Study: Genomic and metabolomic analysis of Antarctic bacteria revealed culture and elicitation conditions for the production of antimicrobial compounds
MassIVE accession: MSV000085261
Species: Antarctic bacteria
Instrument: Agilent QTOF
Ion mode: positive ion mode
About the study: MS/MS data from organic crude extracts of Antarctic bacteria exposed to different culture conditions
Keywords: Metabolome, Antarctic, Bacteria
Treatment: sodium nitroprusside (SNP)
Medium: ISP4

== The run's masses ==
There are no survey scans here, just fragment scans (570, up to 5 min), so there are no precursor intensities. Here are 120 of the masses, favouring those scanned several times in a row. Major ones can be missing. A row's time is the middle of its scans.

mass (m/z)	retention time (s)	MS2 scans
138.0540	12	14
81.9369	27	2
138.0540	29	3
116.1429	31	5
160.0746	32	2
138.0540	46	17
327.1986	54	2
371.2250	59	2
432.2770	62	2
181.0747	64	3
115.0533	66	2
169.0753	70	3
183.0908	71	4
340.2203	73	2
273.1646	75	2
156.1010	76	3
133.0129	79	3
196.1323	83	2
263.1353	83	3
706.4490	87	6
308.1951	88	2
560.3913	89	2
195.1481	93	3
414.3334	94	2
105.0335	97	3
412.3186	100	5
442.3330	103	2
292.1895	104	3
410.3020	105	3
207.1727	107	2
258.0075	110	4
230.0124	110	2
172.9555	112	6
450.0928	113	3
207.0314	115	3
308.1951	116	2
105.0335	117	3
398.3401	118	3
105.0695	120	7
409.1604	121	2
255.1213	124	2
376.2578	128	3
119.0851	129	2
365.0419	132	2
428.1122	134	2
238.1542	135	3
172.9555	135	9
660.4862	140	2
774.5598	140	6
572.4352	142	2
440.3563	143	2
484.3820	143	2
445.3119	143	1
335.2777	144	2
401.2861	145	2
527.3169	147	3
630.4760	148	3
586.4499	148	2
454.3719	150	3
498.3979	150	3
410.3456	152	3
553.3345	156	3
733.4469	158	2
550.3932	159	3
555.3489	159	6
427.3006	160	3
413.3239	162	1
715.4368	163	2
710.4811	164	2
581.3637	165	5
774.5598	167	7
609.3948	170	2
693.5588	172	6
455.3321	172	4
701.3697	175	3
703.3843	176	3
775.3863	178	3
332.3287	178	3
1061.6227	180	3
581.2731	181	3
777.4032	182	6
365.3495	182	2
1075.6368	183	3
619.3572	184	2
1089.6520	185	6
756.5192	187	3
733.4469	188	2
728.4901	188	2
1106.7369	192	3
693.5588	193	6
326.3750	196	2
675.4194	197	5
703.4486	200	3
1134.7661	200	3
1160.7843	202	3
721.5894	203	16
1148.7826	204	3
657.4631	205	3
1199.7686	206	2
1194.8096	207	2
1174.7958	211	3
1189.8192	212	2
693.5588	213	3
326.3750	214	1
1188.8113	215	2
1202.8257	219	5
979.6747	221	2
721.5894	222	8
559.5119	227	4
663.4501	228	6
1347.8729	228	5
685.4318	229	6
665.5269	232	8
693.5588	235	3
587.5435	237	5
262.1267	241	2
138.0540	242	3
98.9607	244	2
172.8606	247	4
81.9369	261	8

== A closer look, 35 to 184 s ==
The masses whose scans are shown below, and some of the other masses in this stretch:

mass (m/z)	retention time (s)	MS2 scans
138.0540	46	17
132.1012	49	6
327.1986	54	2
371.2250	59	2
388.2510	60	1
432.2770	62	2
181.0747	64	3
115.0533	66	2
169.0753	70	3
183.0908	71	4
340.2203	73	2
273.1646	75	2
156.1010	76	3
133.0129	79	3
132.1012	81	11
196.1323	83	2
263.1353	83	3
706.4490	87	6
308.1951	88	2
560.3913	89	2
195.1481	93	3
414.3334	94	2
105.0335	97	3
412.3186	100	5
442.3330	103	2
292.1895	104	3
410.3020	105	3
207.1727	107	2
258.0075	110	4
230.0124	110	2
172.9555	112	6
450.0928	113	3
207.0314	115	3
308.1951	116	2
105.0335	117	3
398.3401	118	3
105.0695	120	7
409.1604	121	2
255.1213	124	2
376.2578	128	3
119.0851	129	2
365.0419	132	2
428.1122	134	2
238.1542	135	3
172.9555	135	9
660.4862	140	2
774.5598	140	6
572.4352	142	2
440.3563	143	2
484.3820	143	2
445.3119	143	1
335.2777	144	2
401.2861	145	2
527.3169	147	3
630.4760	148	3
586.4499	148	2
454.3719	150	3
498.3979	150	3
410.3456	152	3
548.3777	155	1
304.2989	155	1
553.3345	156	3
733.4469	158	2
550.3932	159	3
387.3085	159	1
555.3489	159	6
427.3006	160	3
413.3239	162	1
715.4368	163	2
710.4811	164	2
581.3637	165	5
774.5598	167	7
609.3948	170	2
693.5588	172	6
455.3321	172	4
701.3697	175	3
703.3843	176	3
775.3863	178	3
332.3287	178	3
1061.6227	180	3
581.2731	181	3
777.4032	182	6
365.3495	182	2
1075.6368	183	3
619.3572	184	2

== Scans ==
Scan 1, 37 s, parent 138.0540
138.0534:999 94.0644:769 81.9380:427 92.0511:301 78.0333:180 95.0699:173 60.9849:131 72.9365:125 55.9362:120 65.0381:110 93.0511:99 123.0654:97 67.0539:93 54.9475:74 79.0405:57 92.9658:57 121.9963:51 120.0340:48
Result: Ion formula C7H8NO2+; adduct and structure open.

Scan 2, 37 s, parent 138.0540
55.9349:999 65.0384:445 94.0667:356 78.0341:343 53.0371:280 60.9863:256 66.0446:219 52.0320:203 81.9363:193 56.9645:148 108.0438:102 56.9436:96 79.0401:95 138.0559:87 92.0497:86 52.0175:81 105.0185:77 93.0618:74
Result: Ion formula C7H8NO2+; adduct and structure open.

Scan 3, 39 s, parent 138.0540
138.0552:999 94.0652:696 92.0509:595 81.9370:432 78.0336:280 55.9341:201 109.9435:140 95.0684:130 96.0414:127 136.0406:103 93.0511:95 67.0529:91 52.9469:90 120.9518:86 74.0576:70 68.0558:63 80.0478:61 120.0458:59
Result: Ion formula C7H8NO2+; adduct and structure open. This scan alone may not settle the call.

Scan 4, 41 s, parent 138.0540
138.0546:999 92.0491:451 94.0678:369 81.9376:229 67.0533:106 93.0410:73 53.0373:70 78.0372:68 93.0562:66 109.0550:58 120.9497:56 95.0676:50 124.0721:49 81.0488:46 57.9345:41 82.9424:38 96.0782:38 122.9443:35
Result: Ion formula C7H8NO2+; adduct and structure open. This scan alone may not settle the call.

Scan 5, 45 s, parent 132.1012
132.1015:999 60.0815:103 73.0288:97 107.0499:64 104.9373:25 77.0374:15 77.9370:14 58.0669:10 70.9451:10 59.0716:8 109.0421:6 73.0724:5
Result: Ion formula C6H14NO2+; adduct and structure open. This scan alone may not settle the call. (p = 0.98).
Assigned peaks: 60.0815 = C3H10N+ | 73.0288 = C3H5O2+ | 132.1015 = C6H14NO2+ precursor
Ranked candidates: 17% (2-hydroxy-3-oxopropyl)-trimethylazanium, C[N+](C)(C)CC(O)C=O as [M]+ | 12% Beta-alanine betaine, C[N+](C)(C)CCC(=O)[O-] as [M+H]+ | 71% other

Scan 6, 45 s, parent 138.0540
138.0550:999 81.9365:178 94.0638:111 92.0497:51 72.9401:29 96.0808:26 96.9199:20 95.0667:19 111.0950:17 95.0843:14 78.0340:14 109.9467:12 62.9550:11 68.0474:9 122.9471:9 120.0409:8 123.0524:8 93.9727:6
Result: Ion formula C7H8NO2+; adduct and structure open. This scan alone may not settle the call.

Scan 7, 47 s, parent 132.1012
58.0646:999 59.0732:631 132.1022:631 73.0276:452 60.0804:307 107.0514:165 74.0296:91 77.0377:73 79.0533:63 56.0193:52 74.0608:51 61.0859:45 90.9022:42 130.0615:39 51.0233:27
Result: Likely formula C6H13NO2 ([M+H]+, ion C6H14NO2+). (p = 0.90).
Assigned peaks: 58.0646 = C3H8N+ | 60.0804 = C3H10N+ | 73.0276 = C3H5O2+ | 74.0608 = C3H8NO+ | 79.0533 = C6H7+ | 132.1022 = C6H14NO2+ precursor
Ranked candidates for C6H13NO2 [M+H]+: 55% Beta-alanine betaine, C[N+](C)(C)CCC(=O)[O-] | 45% other

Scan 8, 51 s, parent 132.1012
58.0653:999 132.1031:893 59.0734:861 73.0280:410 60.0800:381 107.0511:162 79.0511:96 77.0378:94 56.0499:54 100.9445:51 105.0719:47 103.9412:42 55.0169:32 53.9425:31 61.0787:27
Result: Neutral losses: C3H9N to 73.0280. Small ions: 73.0280 C3H5O2+, 60.0800 C3H10N+, 58.0653 C3H8N+, 56.0499 C3H6N+. Formula candidates: C6H14NO2+, score 0.47. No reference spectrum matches.

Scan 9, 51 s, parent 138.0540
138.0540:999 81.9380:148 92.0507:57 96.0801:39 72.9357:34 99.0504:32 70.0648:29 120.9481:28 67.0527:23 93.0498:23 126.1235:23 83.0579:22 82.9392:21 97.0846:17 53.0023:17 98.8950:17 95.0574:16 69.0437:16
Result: Tentative composition C7H8NO2+.

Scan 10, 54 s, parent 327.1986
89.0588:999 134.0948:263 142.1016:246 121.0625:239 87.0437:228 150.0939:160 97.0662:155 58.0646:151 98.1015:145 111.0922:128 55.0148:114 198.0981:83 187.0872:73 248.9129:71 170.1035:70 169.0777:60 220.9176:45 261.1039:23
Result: [M+H]+ of C14H30O8, probably heptaethylene glycol, OCCOCCOCCOCCOCCOCCOCCO. (p = 0.84).
Assigned peaks: 87.0437 = C4H7O2+ | 89.0588 = C4H9O2+
Ranked candidates for C14H30O8 [M+H]+: 84% heptaethylene glycol, OCCOCCOCCOCCOCCOCCOCCO | 16% other

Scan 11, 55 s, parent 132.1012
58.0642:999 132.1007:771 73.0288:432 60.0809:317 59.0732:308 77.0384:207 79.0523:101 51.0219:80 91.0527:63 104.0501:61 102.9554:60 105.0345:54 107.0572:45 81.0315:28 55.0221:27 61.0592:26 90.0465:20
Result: Likely formula C6H13NO2 ([M+H]+, ion C6H14NO2+). (p = 0.87).
Assigned peaks: 51.0219 = C4H3+ | 58.0642 = C3H8N+ | 60.0809 = C3H10N+ | 73.0288 = C3H5O2+ | 79.0523 = C6H7+ | 132.1007 = C6H14NO2+ precursor
Ranked candidates for C6H13NO2 [M+H]+: 54% Beta-alanine betaine, C[N+](C)(C)CCC(=O)[O-] | 46% other

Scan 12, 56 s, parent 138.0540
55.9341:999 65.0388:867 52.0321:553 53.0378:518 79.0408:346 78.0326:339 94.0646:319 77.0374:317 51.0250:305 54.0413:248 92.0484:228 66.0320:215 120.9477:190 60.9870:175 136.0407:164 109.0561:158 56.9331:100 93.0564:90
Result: Ion formula C7H8NO2+; adduct and structure open. (p = 1.00). Class: Pyridines and derivatives.
Assigned peaks: 53.0378 = C4H5+ | 65.0388 = C5H5+ | 66.0320 = C4H4N+ | 77.0374 = C6H5+ | 78.0326 = C5H4N+ | 92.0484 = C6H6N+ | 94.0646 = C6H8N+

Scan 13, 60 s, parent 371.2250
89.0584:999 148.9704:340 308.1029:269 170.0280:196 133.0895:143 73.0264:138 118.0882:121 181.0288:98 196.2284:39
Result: Ion formula C16H35O9+; adduct and structure open. This scan alone may not settle the call.

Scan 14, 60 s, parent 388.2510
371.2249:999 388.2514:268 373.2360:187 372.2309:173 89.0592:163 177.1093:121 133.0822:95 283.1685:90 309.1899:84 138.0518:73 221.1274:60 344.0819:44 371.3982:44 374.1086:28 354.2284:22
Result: [M+NH4]+ of C16H34O9, probably Octaethylene glycol, OCCOCCOCCOCCOCCOCCOCCOCCO. (p = 0.85). Class: Organooxygen compounds. This scan alone may not settle the call.
Assigned peaks: 89.0592 = C4H9O2+ | 309.1899 = C14H29O7+ | 371.2249 = C16H35O9+ | 388.2514 = C16H38NO9+ precursor
Ranked candidates for C16H34O9 [M+NH4]+: 85% Octaethylene glycol, OCCOCCOCCOCCOCCOCCOCCOCCO | 15% other

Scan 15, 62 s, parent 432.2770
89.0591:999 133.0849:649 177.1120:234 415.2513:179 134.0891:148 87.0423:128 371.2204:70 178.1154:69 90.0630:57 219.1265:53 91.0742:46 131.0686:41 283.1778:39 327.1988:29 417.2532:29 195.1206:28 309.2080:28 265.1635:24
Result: [M+NH4]+ of C18H38O10, probably Nonaethylene glycol, OCCOCCOCCOCCOCCOCCOCCOCCOCCO. (p = 0.86). Class: Organooxygen compounds.
Assigned peaks: 87.0423 = C4H7O2+ | 89.0591 = C4H9O2+ | 91.0742 = C4H11O2+ | 131.0686 = C6H11O3+ | 133.0849 = C6H13O3+ | 177.1120 = C8H17O4+ | 415.2513 = C18H39O10+
Ranked candidates for C18H38O10 [M+NH4]+: 86% Nonaethylene glycol, OCCOCCOCCOCCOCCOCCOCCOCCOCCO | 14% other

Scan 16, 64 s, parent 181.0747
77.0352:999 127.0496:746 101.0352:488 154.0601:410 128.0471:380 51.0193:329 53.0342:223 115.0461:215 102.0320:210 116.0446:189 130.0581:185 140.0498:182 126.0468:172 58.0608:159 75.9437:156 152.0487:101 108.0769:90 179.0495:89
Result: Tentative composition C12H9N2+. Much of the strong signal is not assigned to this ion.

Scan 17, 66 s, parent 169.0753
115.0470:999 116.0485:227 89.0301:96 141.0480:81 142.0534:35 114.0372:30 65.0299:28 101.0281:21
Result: Ion formula C11H9N2+; adduct and structure open.

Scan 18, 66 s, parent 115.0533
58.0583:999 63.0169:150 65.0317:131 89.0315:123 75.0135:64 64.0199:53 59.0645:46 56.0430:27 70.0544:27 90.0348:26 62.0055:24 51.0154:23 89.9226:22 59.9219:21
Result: Tentative composition C9H7+. May be an in-source fragment. Much of the strong signal is not assigned to this ion.

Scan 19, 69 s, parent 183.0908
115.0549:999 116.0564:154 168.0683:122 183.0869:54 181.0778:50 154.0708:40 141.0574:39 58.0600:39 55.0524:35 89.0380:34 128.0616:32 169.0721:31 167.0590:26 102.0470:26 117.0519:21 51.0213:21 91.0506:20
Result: [M+H]+ of C12H10N2, probably Harman, Cc1nccc2c1[nH]c1ccccc12. (p = 0.88). Class: Harmala alkaloids.
Assigned peaks: 115.0549 = C9H7+
Ranked candidates for C12H10N2 [M+H]+: 88% Harman, Cc1nccc2c1[nH]c1ccccc12 | 12% other

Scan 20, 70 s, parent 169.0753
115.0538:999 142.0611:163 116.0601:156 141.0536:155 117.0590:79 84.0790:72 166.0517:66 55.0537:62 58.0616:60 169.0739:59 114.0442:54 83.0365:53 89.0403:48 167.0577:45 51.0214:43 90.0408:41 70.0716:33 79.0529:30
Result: Likely formula C11H8N2 ([M+H]+, ion C11H9N2+). This scan alone may not settle the call. (p = 0.91).
Assigned peaks: 51.0214 = C4H3+ | 115.0538 = C9H7+ | 169.0739 = C11H9N2+ precursor
Ranked candidates for C11H8N2 [M+H]+: 26% Norharman, c1ccc2c(c1)[nH]c1cnccc12 | 8% Carboline, c1ccc2c(c1)[nH]c1ncccc12 | 66% other

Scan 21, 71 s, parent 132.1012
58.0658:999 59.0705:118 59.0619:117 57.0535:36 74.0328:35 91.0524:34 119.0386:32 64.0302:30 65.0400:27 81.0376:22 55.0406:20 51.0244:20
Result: Ion formula C6H14NO2+; adduct and structure open. This scan alone may not settle the call. (p = 0.98).
Assigned peaks: 58.0658 = C3H8N+
Ranked candidates: 30% Alanine betaine, CC(C(=O)[O-])[N+](C)(C)C as [M+H]+ | 6% (2-methoxy-2-oxoethyl)-trimethylazanium, COC(=O)C[N+](C)(C)C as [M]+ | 4% Beta-alanine betaine, C[N+](C)(C)CCC(=O)[O-] as [M+H]+ | 3% (3-hydroxy-2-oxopropyl)-trimethylazanium, C[N+](C)(C)CC(=O)CO as [M]+ | 57% other

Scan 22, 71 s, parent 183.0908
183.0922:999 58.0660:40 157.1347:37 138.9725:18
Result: Ion formula C12H11N2+; adduct and structure open. This scan alone may not settle the call.

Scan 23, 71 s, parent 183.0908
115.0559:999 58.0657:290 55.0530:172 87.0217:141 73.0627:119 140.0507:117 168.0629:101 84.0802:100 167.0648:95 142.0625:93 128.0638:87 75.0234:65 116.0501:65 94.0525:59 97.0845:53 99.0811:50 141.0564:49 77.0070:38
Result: Ion formula C12H11N2+; adduct and structure open. Much of the strong signal is not assigned to this ion.

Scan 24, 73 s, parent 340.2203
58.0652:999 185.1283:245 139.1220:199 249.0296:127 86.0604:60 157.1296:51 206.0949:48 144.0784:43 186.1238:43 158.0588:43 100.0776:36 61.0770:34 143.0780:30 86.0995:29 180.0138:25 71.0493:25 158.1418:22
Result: Small ions: 86.0604 C4H8NO+, 58.0652 C3H8N+. Formula candidates: C17H30N3O4+, score 0.35. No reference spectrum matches.

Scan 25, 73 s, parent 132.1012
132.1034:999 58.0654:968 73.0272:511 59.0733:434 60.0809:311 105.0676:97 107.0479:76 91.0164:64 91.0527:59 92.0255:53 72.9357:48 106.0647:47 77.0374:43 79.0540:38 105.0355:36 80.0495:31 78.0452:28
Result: Neutral losses: C3H9N to 73.0272. Small ions: 73.0272 C3H5O2+, 60.0809 C3H10N+, 58.0654 C3H8N+. Formula candidates: C6H14NO2+, score 0.49. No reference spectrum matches.

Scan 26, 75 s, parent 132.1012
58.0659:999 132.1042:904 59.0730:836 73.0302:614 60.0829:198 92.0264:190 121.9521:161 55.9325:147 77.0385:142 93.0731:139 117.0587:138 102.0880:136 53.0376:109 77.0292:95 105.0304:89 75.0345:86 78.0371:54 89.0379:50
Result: Small ions: 58.0659 C3H8N+. Formula: undetermined. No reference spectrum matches.

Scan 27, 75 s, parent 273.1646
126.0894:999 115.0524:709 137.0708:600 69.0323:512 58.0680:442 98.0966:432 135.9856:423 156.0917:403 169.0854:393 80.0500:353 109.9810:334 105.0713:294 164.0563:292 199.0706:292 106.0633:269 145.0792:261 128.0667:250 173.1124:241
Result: Small ions: 98.0966 C6H12N+, 80.0500 C5H6N+. Formula: undetermined. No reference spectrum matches.

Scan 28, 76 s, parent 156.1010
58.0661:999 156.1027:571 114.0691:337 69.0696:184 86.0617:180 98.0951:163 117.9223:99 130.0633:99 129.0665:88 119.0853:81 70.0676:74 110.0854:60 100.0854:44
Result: Likely formula C8H13NO2 ([M+H]+, ion C8H14NO2+). (p = 0.72).
Assigned peaks: 58.0661 = C3H8N+ | 69.0696 = C5H9+ | 98.0951 = C6H12N+ | 156.1027 = C8H14NO2+ precursor
Ranked candidates for C8H13NO2 [M+H]+: 12% 4,5-dimethoxy-1-methyl-2H-pyridine, COC1=CCN(C)C=C1OC | 6% 3,8-dimethyl-6-oxa-3-azabicyclo[3.2.1]octan-7-one, CC1C2CN(C)CC1C(=O)O2 | 3% 1,5,5-trimethylpiperidine-2,4-dione, CN1CC(C)(C)C(=O)CC1=O | 79% other

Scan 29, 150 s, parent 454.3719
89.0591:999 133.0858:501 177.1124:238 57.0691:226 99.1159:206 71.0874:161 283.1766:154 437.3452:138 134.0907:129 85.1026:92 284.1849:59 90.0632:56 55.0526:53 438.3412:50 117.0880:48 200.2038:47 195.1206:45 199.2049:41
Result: Tentatively CCCCCCCCCCCOCCOCCOCCOCCOCCOCCO or a related isomer (C23H48O7, [M+NH4]+). (p = 0.65). Class: Organooxygen compounds.
Assigned peaks: 55.0526 = C4H7+ | 57.0691 = C4H9+ | 89.0591 = C4H9O2+ | 99.1159 = C7H15+ | 133.0858 = C6H13O3+ | 177.1124 = C8H17O4+ | 195.1206 = C8H19O5+ | 199.2049 = C13H27O+ | 283.1766 = C12H27O7+ | 437.3452 = C23H49O7+ | 438.3412 = C22H48NO7+

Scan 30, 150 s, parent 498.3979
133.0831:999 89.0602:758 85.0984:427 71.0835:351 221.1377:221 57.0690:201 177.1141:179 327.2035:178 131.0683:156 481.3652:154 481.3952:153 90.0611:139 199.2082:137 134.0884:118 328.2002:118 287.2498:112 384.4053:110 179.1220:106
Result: Ion formula C25H56NO8+; adduct and structure open. This scan alone may not settle the call. Much of the strong signal is not assigned to this ion.

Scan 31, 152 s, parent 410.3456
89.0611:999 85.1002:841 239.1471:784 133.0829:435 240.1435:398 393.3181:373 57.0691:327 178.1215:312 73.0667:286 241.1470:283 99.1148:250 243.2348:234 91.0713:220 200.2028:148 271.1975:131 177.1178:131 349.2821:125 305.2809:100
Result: Ion formula C21H48NO6+; adduct and structure open. This ion alone may not settle the call.

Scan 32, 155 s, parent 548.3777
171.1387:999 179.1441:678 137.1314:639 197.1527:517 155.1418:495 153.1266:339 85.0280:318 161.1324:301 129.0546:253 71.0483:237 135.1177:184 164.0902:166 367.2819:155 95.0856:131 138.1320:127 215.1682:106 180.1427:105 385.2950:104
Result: Likely formula C28H50O9 ([M+NH4]+, ion C28H54NO9+). (p = 0.95). Class: Fatty Acyls.
Assigned peaks: 71.0483 = C4H7O+ | 85.0280 = C4H5O2+ | 95.0856 = C7H11+ | 129.0546 = C6H9O3+ | 135.1177 = C10H15+ | 137.1314 = C10H17+ | 153.1266 = C10H17O+ | 155.1418 = C10H19O+ | 161.1324 = C12H17+ | 164.0902 = C6H14NO4+ | 171.1387 = C10H19O2+ | 179.1441 = C12H19O+ | 197.1527 = C12H21O2+ | 367.2819 = C22H39O4+ | 385.2950 = C22H41O5+
Ranked candidates for C28H50O9 [M+NH4]+: 29% CCCCCCC=CCC(CC(=O)OC(CCCCCCC)CC(=O)O)OC1OC(C)C(O)C(O)C1O | 4% CCCCCCC=CCC(CC(=O)O)OC(=O)CC(CCCCCCC)OC1OC(C)C(O)C(O)C1O (in silico) | 67% other

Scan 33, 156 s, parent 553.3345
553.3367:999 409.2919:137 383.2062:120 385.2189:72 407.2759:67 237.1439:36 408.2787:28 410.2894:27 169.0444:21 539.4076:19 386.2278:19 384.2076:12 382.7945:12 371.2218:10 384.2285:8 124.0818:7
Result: Comes out with scan 32, and the two masses fit one molecule, C28H50O9, as [M+NH4]+ there and [M+Na]+ here. The ion is then C28H50NaO9+.
Assigned peaks: 237.1439 = C12H22NaO3+ | 407.2759 = C22H40NaO5+ | 553.3367 = C28H50NaO9+ precursor

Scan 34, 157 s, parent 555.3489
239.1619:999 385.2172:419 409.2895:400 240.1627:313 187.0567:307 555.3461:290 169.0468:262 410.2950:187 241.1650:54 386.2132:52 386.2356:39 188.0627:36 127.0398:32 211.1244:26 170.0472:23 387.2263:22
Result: Tentatively CCCCCCCCCC(CC(=O)OC(CCCCCCC)CC(=O)O)OC1OC(C)C(O)C(O)C1O or a related isomer (C28H52O9, [M+Na]+). (p = 0.52). Class: Fatty Acyls.
Assigned peaks: 169.0468 = C6H10NaO4+ | 187.0567 = C6H12NaO5+ | 409.2895 = C22H42NaO5+ | 555.3461 = C28H52NaO9+ precursor
Ranked candidates for C28H52O9 [M+Na]+: 40% CCCCCCCCCC(CC(=O)OC(CCCCCCC)CC(=O)O)OC1OC(C)C(O)C(O)C1O | 10% CCCCCCCCCC(CC(=O)O)OC(=O)CC(CCCCCCC)OC1OC(C)C(O)C(O)C1O | 50% other

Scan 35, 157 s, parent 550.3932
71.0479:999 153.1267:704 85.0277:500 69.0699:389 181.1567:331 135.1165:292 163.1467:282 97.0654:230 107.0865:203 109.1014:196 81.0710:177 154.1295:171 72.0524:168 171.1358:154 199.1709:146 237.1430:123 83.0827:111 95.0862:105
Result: Elutes with scan 34, and the two masses fit one molecule, C28H52O9, as [M+Na]+ there and [M+NH4]+ here. So this ion is probably C28H56NO9+.
Assigned peaks: 69.0699 = C5H9+ | 71.0479 = C4H7O+ | 81.0710 = C6H9+ | 85.0277 = C4H5O2+ | 95.0862 = C7H11+ | 97.0654 = C6H9O+ | 107.0865 = C8H11+ | 109.1014 = C8H13+ | 135.1165 = C10H15+ | 153.1267 = C10H17O+ | 163.1467 = C12H19+ | 171.1358 = C10H19O2+ | 181.1567 = C12H21O+
Ranked candidates for C28H52O9 [M+NH4]+: 23% CCCCCCCCCC(CC(=O)OC(CCCCCCC)CC(=O)O)OC1OC(C)C(O)C(O)C1O | 22% CCCCCCCCCC(CC(=O)O)OC(=O)CC(CCCCCCC)OC1OC(C)C(O)C(O)C1O | 55% other

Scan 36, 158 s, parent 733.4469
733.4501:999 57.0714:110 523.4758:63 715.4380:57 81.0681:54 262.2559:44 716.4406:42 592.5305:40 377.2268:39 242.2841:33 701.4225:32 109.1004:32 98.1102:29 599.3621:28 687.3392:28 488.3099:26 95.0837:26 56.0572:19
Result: Neutral losses: H2O to 715.4380, CH4O to 701.4225. Formula: undetermined. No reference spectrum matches.

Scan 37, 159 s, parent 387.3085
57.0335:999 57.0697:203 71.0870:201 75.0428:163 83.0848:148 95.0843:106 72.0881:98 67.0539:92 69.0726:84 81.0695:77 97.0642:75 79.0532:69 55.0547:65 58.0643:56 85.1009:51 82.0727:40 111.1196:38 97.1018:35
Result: Likely formula C22H42O5 ([M+H]+, ion C22H43O5+). (p = 0.81).
Assigned peaks: 55.0547 = C4H7+ | 57.0335 = C3H5O+ | 57.0697 = C4H9+ | 67.0539 = C5H7+ | 75.0428 = C3H7O2+ | 79.0532 = C6H7+ | 81.0695 = C6H9+ | 83.0848 = C6H11+ | 85.1009 = C6H13+ | 95.0843 = C7H11+ | 97.0642 = C6H9O+

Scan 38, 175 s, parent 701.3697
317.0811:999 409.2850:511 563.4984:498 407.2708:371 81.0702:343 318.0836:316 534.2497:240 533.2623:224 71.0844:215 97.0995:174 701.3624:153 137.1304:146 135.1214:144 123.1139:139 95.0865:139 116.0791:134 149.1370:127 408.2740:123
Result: Small ions: 97.0995 C7H13+, 95.0865 C7H11+, 81.0702 C6H9+, 71.0844 C5H11+. Formula: undetermined. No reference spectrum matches.

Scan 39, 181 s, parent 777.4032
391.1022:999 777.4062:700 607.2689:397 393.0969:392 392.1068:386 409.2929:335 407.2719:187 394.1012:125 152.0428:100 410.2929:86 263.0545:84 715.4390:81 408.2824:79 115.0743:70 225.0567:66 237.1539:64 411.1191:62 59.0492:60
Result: Small ions: 59.0492 C3H7O+. Formula: undetermined. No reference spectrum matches.

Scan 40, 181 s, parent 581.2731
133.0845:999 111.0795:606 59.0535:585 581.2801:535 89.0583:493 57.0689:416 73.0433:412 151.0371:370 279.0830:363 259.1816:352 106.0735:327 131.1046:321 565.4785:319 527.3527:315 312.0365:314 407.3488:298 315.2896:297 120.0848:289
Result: Small ions: 89.0583 C4H9O2+, 57.0689 C4H9+. Formula: undetermined. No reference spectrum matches.

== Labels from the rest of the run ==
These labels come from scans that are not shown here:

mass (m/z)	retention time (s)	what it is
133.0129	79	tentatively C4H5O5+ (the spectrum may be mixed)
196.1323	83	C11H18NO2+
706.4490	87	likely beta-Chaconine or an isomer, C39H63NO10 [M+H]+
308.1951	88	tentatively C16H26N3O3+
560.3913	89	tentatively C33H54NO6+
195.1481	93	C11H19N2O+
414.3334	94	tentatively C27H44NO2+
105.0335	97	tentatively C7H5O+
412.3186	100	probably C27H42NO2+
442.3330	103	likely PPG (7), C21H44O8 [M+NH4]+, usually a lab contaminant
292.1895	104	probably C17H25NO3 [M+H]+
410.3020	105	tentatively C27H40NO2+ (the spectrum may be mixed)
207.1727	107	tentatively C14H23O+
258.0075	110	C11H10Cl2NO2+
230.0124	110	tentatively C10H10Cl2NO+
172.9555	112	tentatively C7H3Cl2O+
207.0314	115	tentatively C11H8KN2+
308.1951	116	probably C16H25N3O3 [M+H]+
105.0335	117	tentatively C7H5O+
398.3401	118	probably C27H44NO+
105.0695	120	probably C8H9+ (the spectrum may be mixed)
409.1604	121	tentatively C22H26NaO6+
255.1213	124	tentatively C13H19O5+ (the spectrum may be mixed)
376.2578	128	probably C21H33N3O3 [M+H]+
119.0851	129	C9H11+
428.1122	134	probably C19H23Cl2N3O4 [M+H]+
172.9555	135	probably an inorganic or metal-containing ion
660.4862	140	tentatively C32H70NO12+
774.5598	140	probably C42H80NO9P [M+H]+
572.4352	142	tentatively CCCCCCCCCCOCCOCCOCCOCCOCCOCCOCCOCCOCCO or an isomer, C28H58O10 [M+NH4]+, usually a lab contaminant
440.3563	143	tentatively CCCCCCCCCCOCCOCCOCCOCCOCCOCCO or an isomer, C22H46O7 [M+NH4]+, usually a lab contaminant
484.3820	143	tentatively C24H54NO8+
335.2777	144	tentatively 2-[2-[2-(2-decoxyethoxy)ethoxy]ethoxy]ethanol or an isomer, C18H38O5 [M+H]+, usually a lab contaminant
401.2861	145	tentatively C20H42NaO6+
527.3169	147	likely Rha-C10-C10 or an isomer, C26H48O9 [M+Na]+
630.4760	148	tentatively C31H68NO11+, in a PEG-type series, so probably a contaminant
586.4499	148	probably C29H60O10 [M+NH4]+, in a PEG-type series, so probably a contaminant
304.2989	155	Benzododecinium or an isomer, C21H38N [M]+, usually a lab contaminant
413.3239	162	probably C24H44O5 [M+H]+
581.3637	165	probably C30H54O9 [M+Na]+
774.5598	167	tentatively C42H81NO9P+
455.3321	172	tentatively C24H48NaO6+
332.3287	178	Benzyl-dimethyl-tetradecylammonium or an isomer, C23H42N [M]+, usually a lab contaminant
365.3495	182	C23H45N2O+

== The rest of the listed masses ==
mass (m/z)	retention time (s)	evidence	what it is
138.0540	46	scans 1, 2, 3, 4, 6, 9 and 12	probably C7H8NO2+
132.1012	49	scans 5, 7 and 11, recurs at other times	probably C6H13NO2 [M+H]+ (perhaps background, or a peak's tail)
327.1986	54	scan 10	likely heptaethylene glycol, C14H30O8 [M+H]+, usually a lab contaminant
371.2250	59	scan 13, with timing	probably [M+H]+ of the molecule that gives 388.2510 (likely Octaethylene glycol), usually a lab contaminant
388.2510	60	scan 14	likely Octaethylene glycol, C16H34O9 [M+NH4]+, usually a lab contaminant
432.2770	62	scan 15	likely Nonaethylene glycol, C18H38O10 [M+NH4]+, usually a lab contaminant
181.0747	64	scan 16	tentatively C12H9N2+ (the spectrum may be mixed)
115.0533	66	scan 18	tentatively C9H7+ (the spectrum may be mixed)
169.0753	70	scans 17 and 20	probably C11H8N2 [M+H]+
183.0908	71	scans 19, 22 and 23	likely Harman, C12H10N2 [M+H]+
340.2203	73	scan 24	unknown
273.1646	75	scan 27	unknown
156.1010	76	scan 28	probably C8H13NO2 [M+H]+
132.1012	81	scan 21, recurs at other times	probably C6H14NO2+ (perhaps background, or a peak's tail)
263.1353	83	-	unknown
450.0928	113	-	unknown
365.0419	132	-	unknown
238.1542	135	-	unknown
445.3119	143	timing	probably [M+Na]+ of the molecule that gives 440.3563 (tentatively CCCCCCCCCCOCCOCCOCCOCCOCCOCCO or an isomer), usually a lab contaminant
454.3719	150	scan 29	tentatively CCCCCCCCCCCOCCOCCOCCOCCOCCOCCO or an isomer, C23H48O7 [M+NH4]+, usually a lab contaminant
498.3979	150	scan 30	probably C25H56NO8+ (the spectrum may be mixed), in a PEG-type series, so probably a contaminant
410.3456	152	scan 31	probably C21H48NO6+, in a PEG-type series, so probably a contaminant
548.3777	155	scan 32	probably C28H50O9 [M+NH4]+
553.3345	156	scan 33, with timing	probably [M+Na]+ of the molecule that gives 548.3777 (C28H50O9)
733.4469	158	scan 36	unknown
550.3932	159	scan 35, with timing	probably [M+NH4]+ of the molecule that gives 555.3489 (C28H52O9)
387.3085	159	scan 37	probably C22H42O5 [M+H]+
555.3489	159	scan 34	tentatively CCCCCCCCCC(CC(=O)OC(CCCCCCC)CC(=O)O)OC1OC(C)C(O)C(O)C1O or an isomer, C28H52O9 [M+Na]+
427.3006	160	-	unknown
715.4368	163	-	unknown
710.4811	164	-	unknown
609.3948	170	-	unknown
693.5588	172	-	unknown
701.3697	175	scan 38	unknown
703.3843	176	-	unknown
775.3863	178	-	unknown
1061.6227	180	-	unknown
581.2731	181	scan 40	unknown
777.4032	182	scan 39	unknown
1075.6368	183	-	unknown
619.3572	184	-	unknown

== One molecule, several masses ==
- At 60 s, 2 masses probably come from one molecule, likely Octaethylene glycol (C16H34O9), usually a lab contaminant: 388.2510 [M+NH4]+ and 371.2250 [M+H]+.
- At 143 s, 2 masses probably come from one molecule, tentatively CCCCCCCCCCOCCOCCOCCOCCOCCOCCO or an isomer (C22H46O7), usually a lab contaminant: 440.3563 [M+NH4]+ and 445.3119 [M+Na]+.
- At 155 s, 2 masses probably come from one molecule, C28H50O9: 548.3777 [M+NH4]+ and 553.3345 [M+Na]+.
- At 159 s, 2 masses probably come from one molecule, tentatively CCCCCCCCCC(CC(=O)OC(CCCCCCC)CC(=O)O)OC1OC(C)C(O)C(O)C1O or an isomer (C28H52O9): 555.3489 [M+Na]+ and 550.3932 [M+NH4]+.